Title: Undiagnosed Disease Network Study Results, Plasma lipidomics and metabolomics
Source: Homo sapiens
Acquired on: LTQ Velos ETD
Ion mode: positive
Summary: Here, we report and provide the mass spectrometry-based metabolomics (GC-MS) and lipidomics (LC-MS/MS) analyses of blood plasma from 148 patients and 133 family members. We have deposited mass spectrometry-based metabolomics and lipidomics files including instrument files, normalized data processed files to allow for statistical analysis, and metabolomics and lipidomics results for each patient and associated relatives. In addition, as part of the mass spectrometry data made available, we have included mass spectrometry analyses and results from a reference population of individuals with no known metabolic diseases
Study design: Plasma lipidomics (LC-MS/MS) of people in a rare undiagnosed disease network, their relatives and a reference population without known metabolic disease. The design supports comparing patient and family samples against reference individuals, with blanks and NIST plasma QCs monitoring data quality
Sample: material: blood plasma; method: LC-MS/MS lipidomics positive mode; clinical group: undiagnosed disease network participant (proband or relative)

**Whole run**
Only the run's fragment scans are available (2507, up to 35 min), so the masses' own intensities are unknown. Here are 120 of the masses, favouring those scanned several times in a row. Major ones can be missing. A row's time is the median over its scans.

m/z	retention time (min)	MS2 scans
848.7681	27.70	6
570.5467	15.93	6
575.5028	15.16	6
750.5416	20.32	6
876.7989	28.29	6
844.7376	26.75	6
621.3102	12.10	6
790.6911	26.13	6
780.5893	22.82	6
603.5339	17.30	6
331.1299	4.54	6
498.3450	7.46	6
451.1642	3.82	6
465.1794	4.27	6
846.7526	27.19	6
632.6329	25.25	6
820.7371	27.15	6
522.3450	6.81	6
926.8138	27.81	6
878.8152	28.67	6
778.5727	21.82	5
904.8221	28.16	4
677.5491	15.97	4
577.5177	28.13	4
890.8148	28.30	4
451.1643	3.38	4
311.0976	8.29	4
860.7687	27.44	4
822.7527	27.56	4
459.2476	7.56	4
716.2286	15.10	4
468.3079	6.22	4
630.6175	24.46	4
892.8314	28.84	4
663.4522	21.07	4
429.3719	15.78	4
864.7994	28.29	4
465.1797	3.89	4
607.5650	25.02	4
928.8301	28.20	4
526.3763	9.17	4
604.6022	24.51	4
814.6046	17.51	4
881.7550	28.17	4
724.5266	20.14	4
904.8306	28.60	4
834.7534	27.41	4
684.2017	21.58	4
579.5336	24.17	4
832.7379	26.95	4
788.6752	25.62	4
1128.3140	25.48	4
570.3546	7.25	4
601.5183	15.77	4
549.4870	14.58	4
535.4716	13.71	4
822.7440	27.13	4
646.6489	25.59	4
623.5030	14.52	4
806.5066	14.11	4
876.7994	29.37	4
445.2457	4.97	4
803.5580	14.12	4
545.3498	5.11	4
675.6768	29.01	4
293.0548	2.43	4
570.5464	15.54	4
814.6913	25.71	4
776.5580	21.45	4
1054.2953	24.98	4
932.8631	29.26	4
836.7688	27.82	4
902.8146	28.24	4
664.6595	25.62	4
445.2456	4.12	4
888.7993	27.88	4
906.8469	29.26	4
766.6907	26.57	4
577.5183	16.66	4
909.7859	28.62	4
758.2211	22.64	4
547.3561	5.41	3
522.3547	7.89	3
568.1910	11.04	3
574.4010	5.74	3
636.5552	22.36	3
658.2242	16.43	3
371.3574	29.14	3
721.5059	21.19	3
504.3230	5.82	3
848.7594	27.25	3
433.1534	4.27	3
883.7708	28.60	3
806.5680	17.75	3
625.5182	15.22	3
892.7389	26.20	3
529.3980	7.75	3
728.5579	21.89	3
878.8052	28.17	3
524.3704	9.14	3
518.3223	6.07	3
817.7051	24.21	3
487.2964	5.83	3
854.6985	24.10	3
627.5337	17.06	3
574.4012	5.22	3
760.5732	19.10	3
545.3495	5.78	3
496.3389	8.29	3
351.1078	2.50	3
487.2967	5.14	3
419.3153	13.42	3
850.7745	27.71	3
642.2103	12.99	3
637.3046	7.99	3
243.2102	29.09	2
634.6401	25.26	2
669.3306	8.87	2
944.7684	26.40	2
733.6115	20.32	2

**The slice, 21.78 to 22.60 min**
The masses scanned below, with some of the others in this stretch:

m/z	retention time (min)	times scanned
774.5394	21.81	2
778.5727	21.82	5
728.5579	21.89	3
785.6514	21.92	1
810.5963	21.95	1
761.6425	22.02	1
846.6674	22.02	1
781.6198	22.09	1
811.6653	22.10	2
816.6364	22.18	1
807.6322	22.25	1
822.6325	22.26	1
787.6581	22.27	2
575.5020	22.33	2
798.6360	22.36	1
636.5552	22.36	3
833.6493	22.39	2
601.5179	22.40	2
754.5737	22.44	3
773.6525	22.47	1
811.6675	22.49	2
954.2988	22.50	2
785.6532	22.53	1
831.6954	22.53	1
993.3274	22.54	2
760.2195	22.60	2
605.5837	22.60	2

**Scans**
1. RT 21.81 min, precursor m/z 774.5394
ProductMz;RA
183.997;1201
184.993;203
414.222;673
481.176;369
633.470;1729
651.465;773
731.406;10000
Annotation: Best ion formula, uncertain: C43H78NNaO7P+. This scan alone may not settle the call. Much of the strong signal is not assigned to this ion.

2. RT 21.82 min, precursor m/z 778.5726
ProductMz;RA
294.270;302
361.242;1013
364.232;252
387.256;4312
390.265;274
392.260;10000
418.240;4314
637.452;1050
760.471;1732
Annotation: Composition C45H81NO7P+; not identified further. This scan alone may not settle the call.

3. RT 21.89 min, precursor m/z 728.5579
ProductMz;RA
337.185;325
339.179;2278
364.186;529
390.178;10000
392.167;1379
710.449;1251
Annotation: Composition C41H79NO7P+; not identified further. This scan alone may not settle the call.

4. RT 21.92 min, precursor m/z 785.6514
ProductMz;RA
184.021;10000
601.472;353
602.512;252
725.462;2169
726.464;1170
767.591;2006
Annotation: Composition C45H90N2O6P+; not identified further. This scan alone may not settle the call. Much of the strong signal is not assigned to this ion.

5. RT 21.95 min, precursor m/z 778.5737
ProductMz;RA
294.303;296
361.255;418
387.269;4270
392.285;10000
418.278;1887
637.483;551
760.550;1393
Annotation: Best ion formula, uncertain: C45H81NO7P+. This scan alone may not settle the call.
Assigned peaks:
  387.269 C28H35O+

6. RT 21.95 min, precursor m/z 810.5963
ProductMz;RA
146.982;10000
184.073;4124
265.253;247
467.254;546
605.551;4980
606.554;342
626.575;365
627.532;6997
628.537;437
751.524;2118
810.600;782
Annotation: Composition C44H86NNaO8P+; not identified further. This scan alone may not settle the call.
Assigned peaks:
  146.982 C2H5NaO4P+
  467.254 C23H41NaO6P+
  605.551 C39H73O4+
  627.532 C39H72NaO4+
  751.524 C41H77NaO8P+
  810.600 C44H86NNaO8P+ precursor

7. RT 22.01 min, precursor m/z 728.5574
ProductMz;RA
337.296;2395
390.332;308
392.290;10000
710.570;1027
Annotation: Best ion formula, uncertain: C41H79NO7P+.

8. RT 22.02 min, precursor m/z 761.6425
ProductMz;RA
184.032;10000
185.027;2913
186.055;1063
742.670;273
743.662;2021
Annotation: Best ion formula, uncertain: C43H88N2O6P+. What was isolated is the M+2 isotope of that ion.

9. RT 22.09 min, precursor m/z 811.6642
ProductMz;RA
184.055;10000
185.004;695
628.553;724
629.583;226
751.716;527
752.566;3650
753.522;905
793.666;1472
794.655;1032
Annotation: Best ion formula, uncertain: C47H92N2O6P+. This scan alone may not settle the call. Much of the strong signal is not assigned to this ion.

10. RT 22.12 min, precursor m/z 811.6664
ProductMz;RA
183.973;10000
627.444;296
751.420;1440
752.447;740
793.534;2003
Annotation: Best ion formula, uncertain: C47H92N2O6P+. This ion alone may not settle the call. Much of the strong signal is not assigned to this ion.

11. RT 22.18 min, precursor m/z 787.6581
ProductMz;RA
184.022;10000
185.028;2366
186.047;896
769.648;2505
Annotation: Best ion formula, uncertain: C45H90N2O6P+. What was isolated is the M+2 isotope of that ion.

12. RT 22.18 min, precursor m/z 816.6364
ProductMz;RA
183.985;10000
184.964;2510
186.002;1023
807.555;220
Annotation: Best ion formula, uncertain: C46H89NO8P+. What was isolated is the M+2 isotope of that ion.

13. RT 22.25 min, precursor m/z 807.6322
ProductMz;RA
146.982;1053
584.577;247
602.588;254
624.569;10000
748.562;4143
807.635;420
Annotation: A weak lead: SM 40:2;O2, C45H89N2O6P, [M+Na]+.
Assigned peaks:
  146.982 C2H5NaO4P+
  748.562 C42H80NNaO6P+
  807.635 C45H89N2NaO6P+ precursor

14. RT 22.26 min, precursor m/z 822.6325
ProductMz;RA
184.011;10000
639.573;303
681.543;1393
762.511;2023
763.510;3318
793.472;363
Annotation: Best ion formula, uncertain: C48H89NO7P+. This scan alone may not settle the call. Much of the strong signal is not assigned to this ion.

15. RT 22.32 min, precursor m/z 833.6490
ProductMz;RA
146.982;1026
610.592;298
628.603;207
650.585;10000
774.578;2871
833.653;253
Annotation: Probably SM 42:3;O2, C47H91N2O6P, as [M+Na]+.
Assigned peaks:
  146.982 C2H5NaO4P+
  774.578 C44H82NNaO6P+
  833.653 C47H91N2NaO6P+ precursor

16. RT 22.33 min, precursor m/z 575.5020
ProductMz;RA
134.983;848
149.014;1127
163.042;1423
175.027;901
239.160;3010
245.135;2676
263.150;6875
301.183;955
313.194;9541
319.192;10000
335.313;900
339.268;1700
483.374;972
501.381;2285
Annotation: Composition C37H67O4+; not identified further. This scan alone may not settle the call. Much of the strong signal is not assigned to this ion.

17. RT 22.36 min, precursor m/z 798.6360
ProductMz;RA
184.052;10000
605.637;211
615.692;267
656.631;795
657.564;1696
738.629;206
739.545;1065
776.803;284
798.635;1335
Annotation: Probably PC O-38:3, C46H88NO7P, as [M+H]+. This scan alone may not settle the call.

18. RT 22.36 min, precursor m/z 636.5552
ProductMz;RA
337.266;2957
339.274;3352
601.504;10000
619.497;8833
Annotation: Best ion formula, uncertain: C39H74NO5+.

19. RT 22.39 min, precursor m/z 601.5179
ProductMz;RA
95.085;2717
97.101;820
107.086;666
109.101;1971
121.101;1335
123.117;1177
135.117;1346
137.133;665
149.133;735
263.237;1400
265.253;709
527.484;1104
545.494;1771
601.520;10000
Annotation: Best ion formula, uncertain: C39H69O4+.
Assigned peaks:
  95.085 C7H11+
  97.101 C7H13+
  107.086 C8H11+
  109.101 C8H13+
  121.101 C9H13+
  123.117 C9H15+
  135.117 C10H15+
  137.133 C10H17+
  149.133 C11H17+
  263.237 C18H31O+
  265.253 C18H33O+
  527.484 C36H63O2+
  545.494 C36H65O3+
  601.520 C39H69O4+ precursor

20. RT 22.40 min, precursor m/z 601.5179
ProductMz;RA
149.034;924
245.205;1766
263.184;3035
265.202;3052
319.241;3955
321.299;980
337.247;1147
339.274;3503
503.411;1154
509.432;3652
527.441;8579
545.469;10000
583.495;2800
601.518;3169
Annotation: Best ion formula, uncertain: C39H69O4+. This scan alone may not settle the call.

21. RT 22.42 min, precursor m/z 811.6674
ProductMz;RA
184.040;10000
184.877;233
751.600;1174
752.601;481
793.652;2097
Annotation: Probably SM 42:3;O2, C47H91N2O6P, as [M+H]+. This scan alone may not settle the call.
Assigned peaks:
  184.040 C11H6NO2+
  751.600 C45H84O6P+

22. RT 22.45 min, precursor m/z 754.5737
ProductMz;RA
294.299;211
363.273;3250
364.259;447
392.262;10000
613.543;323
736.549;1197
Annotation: Best ion formula, uncertain: C43H81NO7P+.

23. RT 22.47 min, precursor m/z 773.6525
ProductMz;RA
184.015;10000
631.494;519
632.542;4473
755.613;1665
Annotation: C44H90N2O6P+; most likely C44H89N2O6P as [M+H]+. No structure assigned. This scan alone may not settle the call.
Assigned peaks:
  184.015 C7H7NO3P+

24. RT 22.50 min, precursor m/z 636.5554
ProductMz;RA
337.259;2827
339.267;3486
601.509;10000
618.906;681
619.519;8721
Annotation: Composition C39H74NO5+; not identified further. This scan alone may not settle the call.

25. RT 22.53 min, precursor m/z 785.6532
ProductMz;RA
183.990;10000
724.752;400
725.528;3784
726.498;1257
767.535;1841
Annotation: Best ion formula, uncertain: C45H90N2O6P+. This scan alone may not settle the call.

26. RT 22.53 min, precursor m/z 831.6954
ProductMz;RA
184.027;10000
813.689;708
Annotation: Best ion formula, uncertain: C47H96N2O7P+. This scan alone may not settle the call.

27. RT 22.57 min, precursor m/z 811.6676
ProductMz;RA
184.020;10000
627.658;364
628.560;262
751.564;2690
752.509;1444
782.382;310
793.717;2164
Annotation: Best ion formula, uncertain: C47H92N2O6P+. This scan alone may not settle the call.

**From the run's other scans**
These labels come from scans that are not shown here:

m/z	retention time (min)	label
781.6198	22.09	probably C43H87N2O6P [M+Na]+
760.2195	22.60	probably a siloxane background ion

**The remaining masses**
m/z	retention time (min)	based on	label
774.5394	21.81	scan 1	tentatively C43H78NNaO7P+ (the spectrum may be mixed)
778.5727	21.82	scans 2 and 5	probably C45H81NO7P+
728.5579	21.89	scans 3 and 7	probably C41H79NO7P+
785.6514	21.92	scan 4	probably C45H90N2O6P+ (the spectrum may be mixed)
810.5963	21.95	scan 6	probably C44H86NNaO8P+
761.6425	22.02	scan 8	perhaps an isotope peak of C43H88N2O6P+
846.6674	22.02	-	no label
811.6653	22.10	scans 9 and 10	tentatively C47H92N2O6P+ (the spectrum may be mixed)
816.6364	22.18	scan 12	perhaps an isotope peak of C46H89NO8P+
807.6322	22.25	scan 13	tentatively SM 40:2;O2, C45H89N2O6P [M+Na]+
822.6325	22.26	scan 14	tentatively C48H89NO7P+ (the spectrum may be mixed)
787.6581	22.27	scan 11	perhaps an isotope peak of C45H90N2O6P+
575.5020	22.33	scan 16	probably C37H67O4+ (the spectrum may be mixed)
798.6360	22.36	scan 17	likely PC O-38:3, C46H88NO7P [M+H]+
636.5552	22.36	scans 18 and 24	tentatively C39H74NO5+
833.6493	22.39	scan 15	likely SM 42:3;O2, C47H91N2O6P [M+Na]+
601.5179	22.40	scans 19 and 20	tentatively C39H69O4+
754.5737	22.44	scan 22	tentatively C43H81NO7P+
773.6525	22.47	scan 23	probably C44H89N2O6P [M+H]+
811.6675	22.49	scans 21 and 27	likely SM 42:3;O2, C47H91N2O6P [M+H]+
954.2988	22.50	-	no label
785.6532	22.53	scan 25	tentatively C45H90N2O6P+
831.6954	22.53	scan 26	tentatively C47H96N2O7P+
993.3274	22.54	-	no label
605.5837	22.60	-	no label